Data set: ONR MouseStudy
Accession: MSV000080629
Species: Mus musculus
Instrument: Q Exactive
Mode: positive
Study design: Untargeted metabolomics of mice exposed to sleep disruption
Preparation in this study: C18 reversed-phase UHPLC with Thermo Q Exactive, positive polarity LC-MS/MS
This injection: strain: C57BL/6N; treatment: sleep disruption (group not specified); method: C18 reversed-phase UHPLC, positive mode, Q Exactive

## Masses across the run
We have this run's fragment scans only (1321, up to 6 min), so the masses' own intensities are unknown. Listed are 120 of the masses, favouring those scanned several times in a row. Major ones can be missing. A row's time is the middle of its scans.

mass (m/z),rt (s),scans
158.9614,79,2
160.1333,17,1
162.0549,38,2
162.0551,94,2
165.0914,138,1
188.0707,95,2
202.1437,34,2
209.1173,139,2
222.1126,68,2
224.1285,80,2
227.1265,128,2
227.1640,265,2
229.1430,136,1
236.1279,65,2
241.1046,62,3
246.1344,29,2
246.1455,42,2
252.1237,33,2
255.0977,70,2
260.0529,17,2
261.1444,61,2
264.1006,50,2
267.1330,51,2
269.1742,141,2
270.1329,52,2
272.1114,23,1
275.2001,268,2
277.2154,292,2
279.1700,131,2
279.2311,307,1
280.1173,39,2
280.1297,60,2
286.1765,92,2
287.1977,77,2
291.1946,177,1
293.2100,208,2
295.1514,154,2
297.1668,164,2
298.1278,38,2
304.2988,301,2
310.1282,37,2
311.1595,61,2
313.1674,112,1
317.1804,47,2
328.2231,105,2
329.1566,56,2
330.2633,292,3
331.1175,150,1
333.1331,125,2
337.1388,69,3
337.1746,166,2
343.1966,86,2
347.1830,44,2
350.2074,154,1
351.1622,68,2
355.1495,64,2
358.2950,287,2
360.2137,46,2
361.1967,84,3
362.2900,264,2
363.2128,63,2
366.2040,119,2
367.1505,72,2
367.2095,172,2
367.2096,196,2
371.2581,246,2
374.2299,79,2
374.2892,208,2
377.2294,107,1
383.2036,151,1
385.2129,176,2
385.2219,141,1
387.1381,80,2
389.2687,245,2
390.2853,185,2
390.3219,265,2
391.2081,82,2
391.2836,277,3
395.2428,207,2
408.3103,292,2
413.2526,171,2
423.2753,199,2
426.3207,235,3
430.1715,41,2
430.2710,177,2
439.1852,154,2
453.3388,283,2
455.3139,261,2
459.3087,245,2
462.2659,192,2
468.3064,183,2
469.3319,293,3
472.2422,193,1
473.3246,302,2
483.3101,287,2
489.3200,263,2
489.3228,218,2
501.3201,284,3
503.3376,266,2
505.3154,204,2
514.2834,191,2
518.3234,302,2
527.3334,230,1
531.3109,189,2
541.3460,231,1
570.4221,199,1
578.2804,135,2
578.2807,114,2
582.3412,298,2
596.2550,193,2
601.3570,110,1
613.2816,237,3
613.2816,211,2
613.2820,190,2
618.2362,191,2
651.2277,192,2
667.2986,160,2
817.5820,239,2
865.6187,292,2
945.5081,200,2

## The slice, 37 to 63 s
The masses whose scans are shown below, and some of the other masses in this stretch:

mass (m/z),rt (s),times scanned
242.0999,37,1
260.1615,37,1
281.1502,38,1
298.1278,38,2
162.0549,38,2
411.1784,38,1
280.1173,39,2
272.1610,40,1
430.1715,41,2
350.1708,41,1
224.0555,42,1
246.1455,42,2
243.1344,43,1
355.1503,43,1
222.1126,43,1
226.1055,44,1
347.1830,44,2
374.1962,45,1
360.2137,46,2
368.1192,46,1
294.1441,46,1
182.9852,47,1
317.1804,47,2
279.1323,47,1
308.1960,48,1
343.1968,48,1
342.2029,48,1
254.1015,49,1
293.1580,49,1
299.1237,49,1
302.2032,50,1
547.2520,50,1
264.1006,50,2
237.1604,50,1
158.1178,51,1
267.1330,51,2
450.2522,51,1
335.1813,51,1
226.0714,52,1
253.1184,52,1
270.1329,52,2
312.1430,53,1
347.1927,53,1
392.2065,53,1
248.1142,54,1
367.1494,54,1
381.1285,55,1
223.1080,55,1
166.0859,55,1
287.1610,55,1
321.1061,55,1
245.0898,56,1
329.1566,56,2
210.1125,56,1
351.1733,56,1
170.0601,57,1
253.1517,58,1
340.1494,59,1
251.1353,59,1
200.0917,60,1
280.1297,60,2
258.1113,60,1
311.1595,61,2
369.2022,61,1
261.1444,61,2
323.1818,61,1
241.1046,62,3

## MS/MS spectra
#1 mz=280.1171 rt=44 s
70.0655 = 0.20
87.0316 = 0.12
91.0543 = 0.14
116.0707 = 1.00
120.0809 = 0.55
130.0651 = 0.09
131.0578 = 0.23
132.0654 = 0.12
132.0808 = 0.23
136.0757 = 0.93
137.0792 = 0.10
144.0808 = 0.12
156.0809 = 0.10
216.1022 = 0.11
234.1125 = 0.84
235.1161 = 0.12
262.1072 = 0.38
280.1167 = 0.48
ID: Composition C14H18NO5+; not identified further. May be an in-source fragment.
Fragment ions: 70.0655: C4H8N+ | 91.0543: C7H7+ (C7H11NO5 lost) | 116.0707: C5H10NO2+ (C9H8O3 lost) | 120.0809: C8H10N+ (C6H8O5 lost) | 130.0651: C9H8N+ (C5H10O5 lost) | 132.0654: C5H10NO3+ (C9H8O2 lost) | 132.0808: C9H10N+ (C5H8O5 lost) | 136.0757: C8H10NO+ (C6H8O4 lost) | 144.0808: C10H10N+ (C4H8O5 lost) | 156.0809: C11H10N+ (C3H8O5 lost) | 216.1022: C13H14NO2+ (CH2O2 + H2O lost) | 234.1125: C13H16NO3+ (CH2O2 lost) | 262.1072: C14H16NO4+ (H2O lost) | 280.1167: precursor

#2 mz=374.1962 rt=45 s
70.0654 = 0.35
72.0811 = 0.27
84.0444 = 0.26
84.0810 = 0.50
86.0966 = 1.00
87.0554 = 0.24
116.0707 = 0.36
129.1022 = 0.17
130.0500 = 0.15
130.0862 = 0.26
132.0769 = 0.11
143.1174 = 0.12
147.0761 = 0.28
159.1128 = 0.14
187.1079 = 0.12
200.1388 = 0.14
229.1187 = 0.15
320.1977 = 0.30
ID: Small ions: 147.0761 C5H11N2O3+, 130.0500 C5H8NO3+, 116.0707 C5H10NO2+, 87.0554 C3H7N2O+, 86.0966 C5H12N+, 84.0810 C5H10N+, 84.0444 C4H6NO+, 72.0811 C4H10N+, 70.0654 C4H8N+.

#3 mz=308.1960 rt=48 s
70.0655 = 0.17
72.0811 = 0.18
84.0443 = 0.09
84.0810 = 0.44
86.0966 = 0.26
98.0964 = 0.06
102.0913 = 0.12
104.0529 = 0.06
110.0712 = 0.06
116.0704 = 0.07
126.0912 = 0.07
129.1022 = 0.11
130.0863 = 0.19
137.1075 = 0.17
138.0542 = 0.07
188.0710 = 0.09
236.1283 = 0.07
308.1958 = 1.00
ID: Tentative composition C16H26N3O3+. A better scan would help confirm this.
Fragment ions: 70.0655: C4H8N+ | 72.0811: C4H10N+ | 84.0443: C4H6NO+ | 84.0810: C5H10N+ | 86.0966: C5H12N+ | 98.0964: C6H12N+ | 102.0913: C5H12NO+ | 110.0712: C5H8N3+ (C11H18O3 lost) | 116.0704: C5H10NO2+ (C11H16N2O lost) | 126.0912: C7H12NO+ (C9H14N2O2 lost) | 129.1022: C6H13N2O+ (C10H13NO2 lost) | 130.0863: C6H12NO2+ (C10H14N2O lost) | 137.1075: C8H13N2+ (C8H13NO3 lost) | 138.0542: C7H8NO2+ (C9H18N2O lost) | 236.1283: C13H18NO3+ (C3H8N2 lost) | 308.1958: precursor

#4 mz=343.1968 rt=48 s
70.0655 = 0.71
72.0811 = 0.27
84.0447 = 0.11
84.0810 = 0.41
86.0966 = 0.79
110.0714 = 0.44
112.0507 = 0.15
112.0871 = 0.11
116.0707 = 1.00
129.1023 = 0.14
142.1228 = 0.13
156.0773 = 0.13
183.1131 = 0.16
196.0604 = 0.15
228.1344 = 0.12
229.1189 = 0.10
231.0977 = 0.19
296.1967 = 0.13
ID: Tentatively Leu-Asn-Pro, CC(C)CC(N)C(=O)NC(CC(N)=O)C(=O)N1CCCC1C(=O)O or a related isomer (C15H26N4O5, [M+H]+).
Fragment ions: 70.0655: C4H8N+ | 72.0811: C4H10N+ | 84.0447: C4H6NO+ | 84.0810: C5H10N+ | 86.0966: C5H12N+ | 110.0714: C5H8N3+ | 112.0507: C4H6N3O+ | 112.0871: C5H10N3+ | 116.0707: C5H10NO2+ | 129.1023: C6H13N2O+ | 142.1228: C8H16NO+ | 156.0773: C6H10N3O2+ (C9H17NO3 lost) | 183.1131: C9H15N2O2+ (C6H12N2O3 lost) | 196.0604: C9H10NO4+ (C6H17N3O lost) | 228.1344: C10H18N3O3+ (C5H9NO2 lost) | 229.1189: C10H17N2O4+ (C5H10N2O lost) | 231.0977: C9H15N2O5+ (C6H12N2 lost)
Ranked candidates for C15H26N4O5 [M+H]+: Leu-Asn-Pro, CC(C)CC(N)C(=O)NC(CC(N)=O)C(=O)N1CCCC1C(=O)O, p=0.12 | Ile-Asn-Pro, CCC(C)C(N)C(=O)NC(CC(N)=O)C(=O)N1CCCC1C(=O)O, p=0.06 | other, p=0.82

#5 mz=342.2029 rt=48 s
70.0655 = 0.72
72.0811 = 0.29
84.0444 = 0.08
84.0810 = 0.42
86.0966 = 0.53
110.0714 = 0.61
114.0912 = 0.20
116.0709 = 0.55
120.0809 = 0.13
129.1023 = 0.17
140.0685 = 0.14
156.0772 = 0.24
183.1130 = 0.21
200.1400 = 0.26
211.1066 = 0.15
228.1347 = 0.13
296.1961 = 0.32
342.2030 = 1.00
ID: Likely formula C16H27N3O5 ([M+H]+, ion C16H28N3O5+). A better scan would help confirm this.
Fragment ions: 70.0655: C4H8N+ | 72.0811: C4H10N+ | 84.0444: C4H6NO+ | 84.0810: C5H10N+ | 86.0966: C5H12N+ | 110.0714: C5H8N3+ | 114.0912: C6H12NO+ | 116.0709: C5H10NO2+ | 120.0809: C8H10N+ | 129.1023: C6H13N2O+ | 156.0772: C6H10N3O2+ (C10H18O3 lost) | 183.1130: C9H15N2O2+ (C7H13NO3 lost) | 200.1400: C9H18N3O2+ (C7H10O3 lost) | 211.1066: C10H15N2O3+ (C6H13NO2 lost) | 228.1347: C10H18N3O3+ (C6H10O2 lost) | 296.1961: C15H26N3O3+ (CH2O2 lost) | 342.2030: precursor
Ranked candidates for C16H27N3O5 [M+H]+: CCC(C)C(NC(=O)C1CC(O)CN1C(=O)C1CCCN1)C(=O)O (in silico), p=0.06 | CC(C)CC(NC(=O)C1CC(O)CN1C(=O)C1CCCN1)C(=O)O (in silico), p=0.04 | other, p=0.90

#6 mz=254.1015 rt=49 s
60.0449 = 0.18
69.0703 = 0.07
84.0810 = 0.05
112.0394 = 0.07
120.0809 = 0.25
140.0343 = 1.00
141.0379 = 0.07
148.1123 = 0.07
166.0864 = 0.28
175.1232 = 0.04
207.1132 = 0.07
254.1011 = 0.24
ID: Likely formula C12H15NO5 ([M+H]+, ion C12H16NO5+).
Fragment ions: 60.0449: C2H6NO+ (C10H10O4 lost) | 69.0703: C5H9+ (C7H7NO5 lost) | 84.0810: C5H10N+ (C7H6O5 lost) | 112.0394: C5H6NO2+ (C7H10O3 lost) | 120.0809: C8H10N+ (C4H6O5 lost) | 140.0343: C6H6NO3+ (C6H10O2 lost) | 148.1123: C10H14N+ (C2H2O5 lost) | 166.0864: C9H12NO2+ (C3H4O3 lost) | 254.1011: precursor

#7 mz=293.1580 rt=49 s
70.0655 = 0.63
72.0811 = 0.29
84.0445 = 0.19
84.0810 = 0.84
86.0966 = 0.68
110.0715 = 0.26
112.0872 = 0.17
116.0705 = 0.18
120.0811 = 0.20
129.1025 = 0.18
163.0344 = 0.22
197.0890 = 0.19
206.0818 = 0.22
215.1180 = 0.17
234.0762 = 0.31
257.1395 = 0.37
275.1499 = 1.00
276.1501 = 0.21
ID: Small ions: 120.0811 C8H10N+, 116.0705 C5H10NO2+, 86.0966 C5H12N+, 84.0810 C5H10N+, 84.0445 C4H6NO+, 72.0811 C4H10N+, 70.0655 C4H8N+.

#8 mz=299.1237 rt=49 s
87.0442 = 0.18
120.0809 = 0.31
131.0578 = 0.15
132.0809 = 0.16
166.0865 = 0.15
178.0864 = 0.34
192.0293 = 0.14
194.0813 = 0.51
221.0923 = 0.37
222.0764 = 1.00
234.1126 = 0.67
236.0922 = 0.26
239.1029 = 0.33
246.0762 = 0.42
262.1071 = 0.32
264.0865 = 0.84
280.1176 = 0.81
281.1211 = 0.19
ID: Composition C13H19N2O6+; not identified further. A better scan would help confirm this.
Fragment ions: 87.0442: C4H7O2+ | 120.0809: C8H10N+ (C5H9NO6 lost) | 132.0809: C9H10N+ (C4H9NO6 lost) | 166.0865: C9H12NO2+ (C4H7NO4 lost) | 178.0864: C10H12NO2+ (C3H7NO4 lost) | 194.0813: C10H12NO3+ (C3H7NO3 lost) | 221.0923: C11H13N2O3+ (C2H6O3 lost) | 222.0764: C11H12NO4+ (C2H7NO2 lost) | 236.0922: C12H14NO4+ (CH5NO2 lost) | 239.1029: C11H15N2O4+ (C2H4O2 lost) | 246.0762: C13H12NO4+ (2 H2O + NH3 lost) | 264.0865: C13H14NO5+ (H2O + NH3 lost)

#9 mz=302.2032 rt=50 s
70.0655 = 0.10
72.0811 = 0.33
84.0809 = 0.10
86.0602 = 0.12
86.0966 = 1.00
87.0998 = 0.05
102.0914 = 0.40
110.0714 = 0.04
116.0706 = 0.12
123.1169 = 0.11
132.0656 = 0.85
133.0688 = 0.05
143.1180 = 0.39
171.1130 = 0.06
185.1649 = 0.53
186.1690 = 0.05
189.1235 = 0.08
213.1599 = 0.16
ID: Small ions: 86.0966 C5H12N+, 86.0602 C4H8NO+, 84.0809 C5H10N+, 72.0811 C4H10N+, 70.0655 C4H8N+.

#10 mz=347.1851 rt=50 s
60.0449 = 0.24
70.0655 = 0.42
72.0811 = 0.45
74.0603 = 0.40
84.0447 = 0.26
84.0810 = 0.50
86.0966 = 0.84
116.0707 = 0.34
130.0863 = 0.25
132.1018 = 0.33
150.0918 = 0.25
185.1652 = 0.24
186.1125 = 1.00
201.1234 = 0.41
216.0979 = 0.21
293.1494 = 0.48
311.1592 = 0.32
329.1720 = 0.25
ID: Small ions: 150.0918 C9H12NO+, 116.0707 C5H10NO2+, 86.0966 C5H12N+, 84.0810 C5H10N+, 84.0447 C4H6NO+, 74.0603 C3H8NO+, 72.0811 C4H10N+, 70.0655 C4H8N+, 60.0449 C2H6NO+.

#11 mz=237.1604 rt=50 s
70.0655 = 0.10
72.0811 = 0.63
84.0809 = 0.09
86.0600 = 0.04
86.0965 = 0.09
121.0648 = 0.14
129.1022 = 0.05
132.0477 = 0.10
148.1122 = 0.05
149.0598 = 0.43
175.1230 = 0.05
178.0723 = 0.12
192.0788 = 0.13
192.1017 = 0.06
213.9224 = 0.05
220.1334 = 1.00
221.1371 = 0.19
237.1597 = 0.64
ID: Tentatively N-(4-aminobutyl)-3-(4-hydroxyphenyl)propanimidic acid, NCCCCNC(=O)CCc1ccc(O)cc1 (C13H20N2O2, [M+H]+).
Fragment ions: 70.0655: C4H8N+ (C9H13NO2 lost) | 72.0811: C4H10N+ (C9H11NO2 lost) | 84.0809: C5H10N+ (C8H11NO2 lost) | 86.0600: C4H8NO+ (C9H13NO lost) | 86.0965: C5H12N+ (C8H9NO2 lost) | 121.0648: C8H9O+ (C5H12N2O lost) | 129.1022: C6H13N2O+ (C7H8O lost) | 148.1122: C10H14N+ (C3H7NO2 lost) | 149.0598: C9H9O2+ (C4H12N2 lost) | 175.1230: C11H15N2+ (C2H6O2 lost) | 192.1017: C11H14NO2+ (C2H7N lost) | 220.1334: C13H18NO2+ (NH3 lost) | 237.1597: precursor
Ranked candidates for C13H20N2O2 [M+H]+: N-(4-aminobutyl)-3-(4-hydroxyphenyl)propanimidic acid, NCCCCNC(=O)CCc1ccc(O)cc1, p=0.59 | N-(4-aminobutyl)-3-(2-hydroxyphenyl)propanamide, NCCCCNC(=O)CCc1ccccc1O, p=0.05 | other, p=0.36

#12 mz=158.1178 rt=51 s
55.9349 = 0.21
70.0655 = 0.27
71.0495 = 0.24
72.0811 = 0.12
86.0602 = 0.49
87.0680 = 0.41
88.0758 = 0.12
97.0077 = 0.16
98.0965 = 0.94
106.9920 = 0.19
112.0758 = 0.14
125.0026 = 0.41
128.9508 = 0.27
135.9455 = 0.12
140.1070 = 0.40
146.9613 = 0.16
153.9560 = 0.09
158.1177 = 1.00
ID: Likely formula C8H15NO2 ([M+H]+, ion C8H16NO2+).
Fragment ions: 70.0655: C4H8N+ (C4H8O2 lost) | 71.0495: C4H7O+ (C4H9NO lost) | 72.0811: C4H10N+ (C4H6O2 lost) | 86.0602: C4H8NO+ (C4H8O lost) | 88.0758: C4H10NO+ (C4H6O lost) | 98.0965: C6H12N+ (C2H4O2 lost) | 112.0758: C6H10NO+ (C2H6O lost) | 140.1070: C8H14NO+ (H2O lost) | 158.1177: precursor

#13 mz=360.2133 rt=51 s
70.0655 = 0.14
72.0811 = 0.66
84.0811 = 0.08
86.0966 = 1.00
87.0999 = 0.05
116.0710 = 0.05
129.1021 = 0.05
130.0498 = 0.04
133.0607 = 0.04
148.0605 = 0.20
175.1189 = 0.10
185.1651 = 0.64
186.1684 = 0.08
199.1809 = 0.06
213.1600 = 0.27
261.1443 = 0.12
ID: Tentatively Leu-Val-Glu, CC(C)CC(N)C(=O)NC(C(=O)NC(CCC(=O)O)C(=O)O)C(C)C or a related isomer (C16H29N3O6, [M+H]+). Class: Polypeptides.
Fragment ions: 70.0655: C4H8N+ | 72.0811: C4H10N+ | 84.0811: C5H10N+ | 86.0966: C5H12N+ | 116.0710: C5H10NO2+ | 129.1021: C6H13N2O+ | 130.0498: C5H8NO3+ | 133.0607: C4H9N2O3+ | 148.0605: C5H10NO4+ | 185.1651: C10H21N2O+ (C6H9NO5 lost) | 199.1809: C11H23N2O+ (C5H7NO5 lost) | 213.1600: C11H21N2O2+ (C5H9NO4 lost) | 261.1443: C11H21N2O5+ (C5H9NO lost)
Ranked candidates for C16H29N3O6 [M+H]+: Leu-Val-Glu, CC(C)CC(N)C(=O)NC(C(=O)NC(CCC(=O)O)C(=O)O)C(C)C, p=0.08 | Val-Leu-Glu, CC(C)CC(NC(=O)C(N)C(C)C)C(=O)NC(CCC(=O)O)C(=O)O, p=0.06 | other, p=0.86

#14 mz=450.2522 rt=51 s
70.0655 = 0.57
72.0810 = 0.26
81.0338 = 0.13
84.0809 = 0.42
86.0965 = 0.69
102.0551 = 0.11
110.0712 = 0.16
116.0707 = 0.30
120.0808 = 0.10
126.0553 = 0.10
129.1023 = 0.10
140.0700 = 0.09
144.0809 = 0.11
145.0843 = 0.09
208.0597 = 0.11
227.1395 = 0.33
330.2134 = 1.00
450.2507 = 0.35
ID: Small ions: 144.0809 C10H10N+, 120.0808 C8H10N+, 116.0707 C5H10NO2+, 102.0551 C4H8NO2+, 86.0965 C5H12N+, 84.0809 C5H10N+, 72.0810 C4H10N+, 70.0655 C4H8N+.

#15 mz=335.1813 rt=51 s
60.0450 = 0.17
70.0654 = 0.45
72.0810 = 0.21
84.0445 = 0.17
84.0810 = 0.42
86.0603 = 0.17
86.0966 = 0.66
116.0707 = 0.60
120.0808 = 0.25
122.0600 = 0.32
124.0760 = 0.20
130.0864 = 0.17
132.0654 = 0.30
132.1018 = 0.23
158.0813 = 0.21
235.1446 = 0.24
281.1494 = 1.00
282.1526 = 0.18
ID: Tentative composition C14H27N2O7+.
Fragment ions: 60.0450: C2H6NO+ | 70.0654: C4H8N+ | 72.0810: C4H10N+ | 84.0445: C4H6NO+ | 84.0810: C5H10N+ | 86.0603: C4H8NO+ | 86.0966: C5H12N+ | 116.0707: C5H10NO2+ | 120.0808: C8H10N+ | 122.0600: C7H8NO+ | 124.0760: C7H10NO+ | 130.0864: C6H12NO2+ | 132.0654: C5H10NO3+ | 132.1018: C6H14NO2+ | 158.0813: C7H12NO3+ (C7H15NO4 lost) | 235.1446: C13H19N2O2+ | 281.1494: C14H21N2O4+ (3 H2O lost)

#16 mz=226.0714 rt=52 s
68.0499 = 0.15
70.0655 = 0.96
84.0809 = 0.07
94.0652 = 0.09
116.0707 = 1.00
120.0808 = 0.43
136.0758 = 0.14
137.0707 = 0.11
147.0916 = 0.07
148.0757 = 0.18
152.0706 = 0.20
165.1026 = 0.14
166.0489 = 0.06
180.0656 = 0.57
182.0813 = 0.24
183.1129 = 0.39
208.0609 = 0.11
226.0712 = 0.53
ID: Likely formula C10H11NO5 ([M+H]+, ion C10H12NO5+). Class: Carboxylic acids and derivatives.
Fragment ions: 68.0499: C4H6N+ (C6H6O5 lost) | 70.0655: C4H8N+ (C6H4O5 lost) | 94.0652: C6H8N+ (C4H4O5 lost) | 120.0808: C8H10N+ (C2H2O5 lost) | 136.0758: C8H10NO+ (C2H2O4 lost) | 148.0757: C9H10NO+ (CH2O4 lost) | 152.0706: C8H10NO2+ (C2H2O3 lost) | 166.0489: C8H8NO3+ (C2H4O2 lost) | 180.0656: C9H10NO3+ (CH2O2 lost) | 182.0813: C9H12NO3+ (CO2 lost) | 208.0609: C10H10NO4+ (H2O lost) | 226.0712: precursor

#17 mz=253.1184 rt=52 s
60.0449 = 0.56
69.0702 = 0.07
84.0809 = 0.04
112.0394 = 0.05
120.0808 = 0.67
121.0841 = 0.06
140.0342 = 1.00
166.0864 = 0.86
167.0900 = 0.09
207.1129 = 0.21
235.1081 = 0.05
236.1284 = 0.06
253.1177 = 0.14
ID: [M+H]+ of C12H16N2O4; probably Ser-phe, NC(CO)C(=O)NC(Cc1ccccc1)C(=O)O or a near isomer. Class: Carboxylic acids and derivatives.
Fragment ions: 60.0449: C2H6NO+ (C10H11NO3 lost) | 69.0702: C5H9+ (C7H8N2O4 lost) | 84.0809: C5H10N+ (C7H7NO4 lost) | 112.0394: C5H6NO2+ (C7H11NO2 lost) | 120.0808: C8H10N+ (C4H7NO4 lost) | 140.0342: C6H6NO3+ (C6H11NO lost) | 166.0864: C9H12NO2+ (C3H5NO2 lost) | 207.1129: C11H15N2O2+ (CH2O2 lost) | 235.1081: C12H15N2O3+ (H2O lost) | 253.1177: precursor
Ranked candidates for C12H16N2O4 [M+H]+: Ser-phe, NC(CO)C(=O)NC(Cc1ccccc1)C(=O)O, p=0.47 | other, p=0.53

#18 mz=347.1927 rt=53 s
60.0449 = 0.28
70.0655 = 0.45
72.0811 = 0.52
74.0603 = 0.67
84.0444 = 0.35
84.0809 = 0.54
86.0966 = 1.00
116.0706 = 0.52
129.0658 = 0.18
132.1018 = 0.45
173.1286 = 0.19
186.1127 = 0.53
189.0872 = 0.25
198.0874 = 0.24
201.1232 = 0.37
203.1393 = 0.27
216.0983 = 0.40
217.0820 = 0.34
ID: Likely formula C14H26N4O6 ([M+H]+, ion C14H27N4O6+).
Fragment ions: 60.0449: C2H6NO+ | 70.0655: C4H8N+ | 72.0811: C4H10N+ | 74.0603: C3H8NO+ | 84.0444: C4H6NO+ | 84.0809: C5H10N+ | 86.0966: C5H12N+ | 116.0706: C5H10NO2+ | 129.0658: C5H9N2O2+ | 132.1018: C6H14NO2+ | 173.1286: C8H17N2O2+ (C6H10N2O4 lost) | 186.1127: C9H16NO3+ (C5H11N3O3 lost) | 189.0872: C7H13N2O4+ (C7H14N2O2 lost) | 198.0874: C8H12N3O3+ (C6H15NO3 lost) | 201.1232: C9H17N2O3+ (C5H10N2O3 lost) | 203.1393: C9H19N2O3+ (C5H8N2O3 lost) | 216.0983: C8H14N3O4+ (C6H13NO2 lost) | 217.0820: C8H13N2O5+ (C6H14N2O lost)

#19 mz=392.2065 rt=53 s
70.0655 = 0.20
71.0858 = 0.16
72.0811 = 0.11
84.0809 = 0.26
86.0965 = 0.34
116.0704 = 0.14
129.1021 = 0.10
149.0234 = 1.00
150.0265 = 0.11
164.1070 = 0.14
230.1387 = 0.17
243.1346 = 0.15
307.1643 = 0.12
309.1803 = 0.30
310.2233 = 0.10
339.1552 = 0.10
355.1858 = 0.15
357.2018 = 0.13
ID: Small ions: 116.0704 C5H10NO2+, 86.0965 C5H12N+, 84.0809 C5H10N+, 72.0811 C4H10N+, 71.0858 C5H11+, 70.0655 C4H8N+.

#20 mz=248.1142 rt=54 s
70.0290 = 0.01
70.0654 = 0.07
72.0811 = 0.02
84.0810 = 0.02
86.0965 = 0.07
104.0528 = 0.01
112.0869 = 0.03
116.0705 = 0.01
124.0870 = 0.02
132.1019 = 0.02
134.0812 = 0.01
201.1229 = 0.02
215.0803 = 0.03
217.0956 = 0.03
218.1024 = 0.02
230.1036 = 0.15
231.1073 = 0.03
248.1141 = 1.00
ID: Tentative composition C10H18NO6+. A better scan would help confirm this.
Fragment ions: 70.0290: C3H4NO+ (C7H14O5 lost) | 70.0654: C4H8N+ (C6H10O6 lost) | 72.0811: C4H10N+ (C6H8O6 lost) | 84.0810: C5H10N+ (C5H8O6 lost) | 86.0965: C5H12N+ (C5H6O6 lost) | 116.0705: C5H10NO2+ (C5H8O4 lost) | 132.1019: C6H14NO2+ (C4H4O4 lost) | 134.0812: C5H12NO3+ (C5H6O3 lost) | 215.0803: C9H13NO5+• | 218.1024: C9H16NO5+ (CH2O lost) | 230.1036: C10H16NO5+ (H2O lost) | 248.1141: precursor
Ranked candidates for C10H17NO6 [M+H]+: O=C(O)C1CCCN1C1OCC(O)C(O)C1O, p=0.06 | O=C(O)C1CCCN1C1OC(CO)C(O)C1O (in silico), p=0.04 | O=C(OC1C(CO)OC(O)C1O)C1CCCN1, p=0.03 | other, p=0.87

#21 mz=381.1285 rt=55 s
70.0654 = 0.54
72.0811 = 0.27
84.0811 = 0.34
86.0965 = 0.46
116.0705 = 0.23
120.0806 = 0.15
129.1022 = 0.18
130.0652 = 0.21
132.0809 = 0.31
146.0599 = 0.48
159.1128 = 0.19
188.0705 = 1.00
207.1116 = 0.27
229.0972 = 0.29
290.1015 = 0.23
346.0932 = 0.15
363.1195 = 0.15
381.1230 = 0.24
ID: Tentative composition C17H21N2O8+.
Fragment ions: 70.0654: C4H8N+ | 72.0811: C4H10N+ | 84.0811: C5H10N+ | 86.0965: C5H12N+ | 116.0705: C5H10NO2+ | 120.0806: C8H10N+ | 129.1022: C6H13N2O+ | 130.0652: C9H8N+ | 132.0809: C9H10N+ | 146.0599: C9H8NO+ | 159.1128: C7H15N2O2+ | 188.0705: C11H10NO2+ (C6H11NO6 lost) | 207.1116: C11H15N2O2+ (C6H6O6 lost) | 229.0972: C13H13N2O2+ (C4H8O6 lost) | 290.1015: C15H16NO5+ (C2H5NO3 lost) | 346.0932: C17H16NO7+ (H2O + NH3 lost) | 363.1195: C17H19N2O7+ (H2O lost)

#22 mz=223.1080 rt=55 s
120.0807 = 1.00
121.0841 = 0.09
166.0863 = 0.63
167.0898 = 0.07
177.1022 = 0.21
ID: Neutral formula C11H14N2O3 ([M+H]+); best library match Glycyl-L-phenylalanine, SMILES NCC(=O)NC(Cc1ccccc1)C(=O)O. (Organic acids and derivatives > Carboxylic acids and derivatives).
Fragment ions: 120.0807: C8H10N+ phenylalanine immonium | 166.0863: C9H12NO2+ from *NC(Cc1ccccc1)C(=O)O | 177.1022: C10H13N2O+ (CH2O2 lost)

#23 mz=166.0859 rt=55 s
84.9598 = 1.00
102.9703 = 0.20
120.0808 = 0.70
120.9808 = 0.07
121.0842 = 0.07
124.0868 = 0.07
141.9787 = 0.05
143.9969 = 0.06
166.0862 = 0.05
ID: Composition C9H12NO2+; not identified further. A better scan would help confirm this. Much of the strong signal is not assigned to this ion.

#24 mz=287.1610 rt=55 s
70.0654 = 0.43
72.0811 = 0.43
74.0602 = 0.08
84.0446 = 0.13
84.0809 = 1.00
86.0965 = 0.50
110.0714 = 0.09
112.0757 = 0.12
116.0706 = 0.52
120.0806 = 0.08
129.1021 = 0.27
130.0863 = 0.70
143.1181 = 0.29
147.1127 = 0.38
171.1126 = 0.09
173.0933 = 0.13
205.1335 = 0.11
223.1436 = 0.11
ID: Likely formula C13H22N2O5 ([M+H]+, ion C13H23N2O5+).
Fragment ions: 70.0654: C4H8N+ | 72.0811: C4H10N+ | 74.0602: C3H8NO+ | 84.0446: C4H6NO+ | 84.0809: C5H10N+ | 86.0965: C5H12N+ | 112.0757: C6H10NO+ (C7H13NO4 lost) | 116.0706: C5H10NO2+ (C8H13NO3 lost) | 120.0806: C8H10N+ (C5H13NO5 lost) | 129.1021: C6H13N2O+ (C7H10O4 lost) | 130.0863: C6H12NO2+ (C7H11NO3 lost) | 143.1181: C7H15N2O+ (C6H8O4 lost) | 147.1127: C6H15N2O2+ (C7H8O3 lost) | 171.1126: C8H15N2O2+ (C5H8O3 lost) | 173.0933: C7H13N2O3+ (C6H10O2 lost) | 205.1335: C12H17N2O+ | 223.1436: C12H19N2O2+ (CH2O2 + H2O lost)

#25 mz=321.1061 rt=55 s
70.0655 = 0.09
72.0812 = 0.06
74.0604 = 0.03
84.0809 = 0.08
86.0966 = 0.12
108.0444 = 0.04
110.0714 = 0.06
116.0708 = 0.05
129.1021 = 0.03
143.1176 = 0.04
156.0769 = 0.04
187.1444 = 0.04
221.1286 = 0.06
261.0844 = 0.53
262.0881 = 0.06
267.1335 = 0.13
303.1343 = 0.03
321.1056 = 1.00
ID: Tentative composition C13H18N2NaO6+. This ion alone may not settle the call.
Fragment ions: 70.0655: C4H8N+ | 72.0812: C4H10N+ | 74.0604: C3H8NO+ | 84.0809: C5H10N+ | 86.0966: C5H12N+ | 108.0444: C6H6NO+ | 116.0708: C5H10NO2+ | 129.1021: C6H13N2O+ (C7H5NaO5 lost) | 143.1176: C7H15N2O+ (C6H3NaO5 lost) | 261.0844: C11H14N2NaO4+ (C2H4O2 lost) | 321.1056: precursor

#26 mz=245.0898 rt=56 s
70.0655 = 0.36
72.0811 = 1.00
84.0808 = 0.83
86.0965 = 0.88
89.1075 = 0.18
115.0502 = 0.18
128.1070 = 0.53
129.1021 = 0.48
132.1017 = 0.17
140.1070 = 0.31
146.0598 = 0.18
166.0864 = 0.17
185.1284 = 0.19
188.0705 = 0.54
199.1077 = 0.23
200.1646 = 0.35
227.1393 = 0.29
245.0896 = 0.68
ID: Comes out with scan 22, and together they fit one molecule, C11H14N2O3, as [M+H]+ there and [M+Na]+ here. From this scan alone: [M+Na]+ of C11H14N2O3; probably Glycyl-phenylalanine, NCC(=O)NC(Cc1ccccc1)C(=O)O or a near isomer. Class: Carboxylic acids and derivatives. This ion alone may not settle the call.
Fragment ions: 70.0655: C4H8N+ (C7H6NNaO3 lost) | 72.0811: C4H10N+ (C7H4NNaO3 lost) | 84.0808: C5H10N+ (C6H4NNaO3 lost) | 86.0965: C5H12N+ (C6H2NNaO3 lost) | 115.0502: C4H7N2O2+ (C7H7NaO lost) | 140.1070: C8H14NO+ (C3NNaO2 lost) | 146.0598: C9H8NO+ (C2H6NNaO2 lost) | 166.0864: C9H12NO2+ (C2H2NNaO lost) | 188.0705: C11H10NO2+ | 245.0896: precursor

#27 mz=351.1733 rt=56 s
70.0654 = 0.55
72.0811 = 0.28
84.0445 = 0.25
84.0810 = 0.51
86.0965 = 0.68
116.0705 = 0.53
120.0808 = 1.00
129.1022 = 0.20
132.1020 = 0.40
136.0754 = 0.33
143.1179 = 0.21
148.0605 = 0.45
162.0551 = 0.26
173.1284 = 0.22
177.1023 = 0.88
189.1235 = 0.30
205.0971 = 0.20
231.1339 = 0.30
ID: Tentative composition C14H27N2O8+. A better scan would help confirm this.
Fragment ions: 70.0654: C4H8N+ | 72.0811: C4H10N+ | 84.0445: C4H6NO+ | 84.0810: C5H10N+ | 86.0965: C5H12N+ | 116.0705: C5H10NO2+ | 120.0808: C8H10N+ | 129.1022: C6H13N2O+ | 132.1020: C6H14NO2+ | 136.0754: C8H10NO+ | 143.1179: C7H15N2O+ | 148.0605: C5H10NO4+ | 162.0551: C9H8NO2+ | 173.1284: C8H17N2O2+ (C6H10O6 lost) | 177.1023: C10H13N2O+ | 189.1235: C8H17N2O3+ (C6H10O5 lost) | 205.0971: C11H13N2O2+ | 231.1339: C10H19N2O4+ (C4H8O4 lost)

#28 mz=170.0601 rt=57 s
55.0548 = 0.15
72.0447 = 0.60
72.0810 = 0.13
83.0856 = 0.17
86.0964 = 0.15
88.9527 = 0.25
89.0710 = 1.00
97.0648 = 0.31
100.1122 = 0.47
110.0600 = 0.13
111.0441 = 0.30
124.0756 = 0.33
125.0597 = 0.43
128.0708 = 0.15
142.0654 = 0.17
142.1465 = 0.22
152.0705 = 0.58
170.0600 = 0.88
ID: Tentative composition C11H8NO+. May be an in-source fragment. Much of the strong signal is not assigned to this ion.

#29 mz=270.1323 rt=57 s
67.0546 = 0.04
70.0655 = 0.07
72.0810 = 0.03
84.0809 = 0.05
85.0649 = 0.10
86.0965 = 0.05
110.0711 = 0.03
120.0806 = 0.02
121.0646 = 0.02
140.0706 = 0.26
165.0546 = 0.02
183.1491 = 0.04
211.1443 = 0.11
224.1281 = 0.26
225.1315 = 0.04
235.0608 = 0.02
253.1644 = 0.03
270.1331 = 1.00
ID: Tentative composition C11H21NNaO5+. This ion alone may not settle the call.
Fragment ions: 67.0546: C5H7+ | 70.0655: C4H8N+ | 72.0810: C4H10N+ (C7H11NaO5 lost) | 84.0809: C5H10N+ (C6H11NaO5 lost) | 85.0649: C5H9O+ (C6H12NNaO4 lost) | 86.0965: C5H12N+ (C6H9NaO5 lost) | 120.0806: C8H10N+ | 121.0646: C8H9O+ | 140.0706: C7H10NO2+ | 165.0546: C9H9O3+ | 270.1331: precursor

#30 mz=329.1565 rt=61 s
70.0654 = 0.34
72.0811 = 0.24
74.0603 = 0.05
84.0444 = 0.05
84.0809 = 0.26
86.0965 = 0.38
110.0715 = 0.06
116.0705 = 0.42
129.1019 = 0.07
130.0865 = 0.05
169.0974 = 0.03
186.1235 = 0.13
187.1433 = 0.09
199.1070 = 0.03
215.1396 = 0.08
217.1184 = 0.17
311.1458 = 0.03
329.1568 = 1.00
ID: Small ions: 116.0705 C5H10NO2+, 86.0965 C5H12N+, 84.0809 C5H10N+, 84.0444 C4H6NO+, 74.0603 C3H8NO+, 72.0811 C4H10N+, 70.0654 C4H8N+.

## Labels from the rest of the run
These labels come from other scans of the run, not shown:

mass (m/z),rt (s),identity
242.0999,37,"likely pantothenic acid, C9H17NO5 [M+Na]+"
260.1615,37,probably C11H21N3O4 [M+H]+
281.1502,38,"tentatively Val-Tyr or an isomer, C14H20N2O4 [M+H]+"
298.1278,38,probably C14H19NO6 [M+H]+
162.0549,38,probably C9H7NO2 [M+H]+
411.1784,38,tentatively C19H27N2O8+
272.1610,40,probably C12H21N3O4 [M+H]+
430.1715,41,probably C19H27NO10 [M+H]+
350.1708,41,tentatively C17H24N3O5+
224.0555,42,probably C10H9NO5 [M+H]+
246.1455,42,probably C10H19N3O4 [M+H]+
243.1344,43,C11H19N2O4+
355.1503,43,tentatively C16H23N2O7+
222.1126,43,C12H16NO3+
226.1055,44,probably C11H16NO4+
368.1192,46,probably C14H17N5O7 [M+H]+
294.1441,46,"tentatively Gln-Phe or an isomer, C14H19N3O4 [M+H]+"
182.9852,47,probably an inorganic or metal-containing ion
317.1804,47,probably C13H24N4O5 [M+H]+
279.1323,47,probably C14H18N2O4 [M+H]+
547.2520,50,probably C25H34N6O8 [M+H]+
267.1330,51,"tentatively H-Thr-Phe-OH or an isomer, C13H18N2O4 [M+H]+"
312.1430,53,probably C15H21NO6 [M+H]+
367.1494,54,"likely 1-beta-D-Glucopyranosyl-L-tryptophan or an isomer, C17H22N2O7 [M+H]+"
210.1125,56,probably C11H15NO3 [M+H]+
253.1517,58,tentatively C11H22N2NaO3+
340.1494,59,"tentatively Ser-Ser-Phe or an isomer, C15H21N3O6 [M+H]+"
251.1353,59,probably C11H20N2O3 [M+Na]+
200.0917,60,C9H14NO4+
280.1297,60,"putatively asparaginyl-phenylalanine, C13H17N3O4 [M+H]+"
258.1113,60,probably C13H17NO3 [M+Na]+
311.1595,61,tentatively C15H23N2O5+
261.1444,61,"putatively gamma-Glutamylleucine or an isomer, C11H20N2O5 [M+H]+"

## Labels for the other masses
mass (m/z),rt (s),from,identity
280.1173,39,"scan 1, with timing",probably [M+H-H2O]+ of the molecule that gives 298.1278 (C14H19NO6)
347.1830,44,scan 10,unassigned
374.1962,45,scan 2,unassigned
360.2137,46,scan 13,"tentatively Leu-Val-Glu or an isomer, C16H29N3O6 [M+H]+"
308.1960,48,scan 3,tentatively C16H26N3O3+
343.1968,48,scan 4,"tentatively Leu-Asn-Pro or an isomer, C15H26N4O5 [M+H]+"
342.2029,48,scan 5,probably C16H27N3O5 [M+H]+
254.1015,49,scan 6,probably C12H15NO5 [M+H]+
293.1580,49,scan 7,unassigned
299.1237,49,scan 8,probably C13H19N2O6+
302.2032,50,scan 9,unassigned
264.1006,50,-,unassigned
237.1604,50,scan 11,"tentatively N-(4-aminobutyl)-3-(4-hydroxyphenyl)propanimidic acid, C13H20N2O2 [M+H]+"
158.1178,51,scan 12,probably C8H15NO2 [M+H]+
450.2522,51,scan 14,unassigned
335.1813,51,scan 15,tentatively C14H27N2O7+
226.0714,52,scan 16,probably C10H11NO5 [M+H]+
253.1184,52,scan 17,"likely Ser-phe or an isomer, C12H16N2O4 [M+H]+"
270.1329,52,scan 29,tentatively C11H21NNaO5+
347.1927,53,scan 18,probably C14H26N4O6 [M+H]+
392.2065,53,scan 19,unassigned
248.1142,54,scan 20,tentatively C10H18NO6+
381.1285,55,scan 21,tentatively C17H21N2O8+
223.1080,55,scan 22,"putatively Glycyl-L-phenylalanine, C11H14N2O3 [M+H]+"
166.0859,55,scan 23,probably C9H12NO2+ (the spectrum may be mixed)
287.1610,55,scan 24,probably C13H22N2O5 [M+H]+
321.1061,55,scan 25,tentatively C13H18N2NaO6+
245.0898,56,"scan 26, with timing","likely Glycyl-phenylalanine or an isomer, C11H14N2O3 [M+Na]+, though it may just be [M+Na]+ of the molecule that gives 223.1080 (putatively Glycyl-L-phenylalanine)"
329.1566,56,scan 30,unassigned
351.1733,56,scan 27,tentatively C14H27N2O8+
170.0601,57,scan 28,tentatively C11H8NO+ (the spectrum may be mixed)
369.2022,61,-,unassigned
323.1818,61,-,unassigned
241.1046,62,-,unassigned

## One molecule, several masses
- At 38 s, 2 masses probably come from one molecule, C14H19NO6: 298.1278 [M+H]+ and 280.1173 [M+H-H2O]+.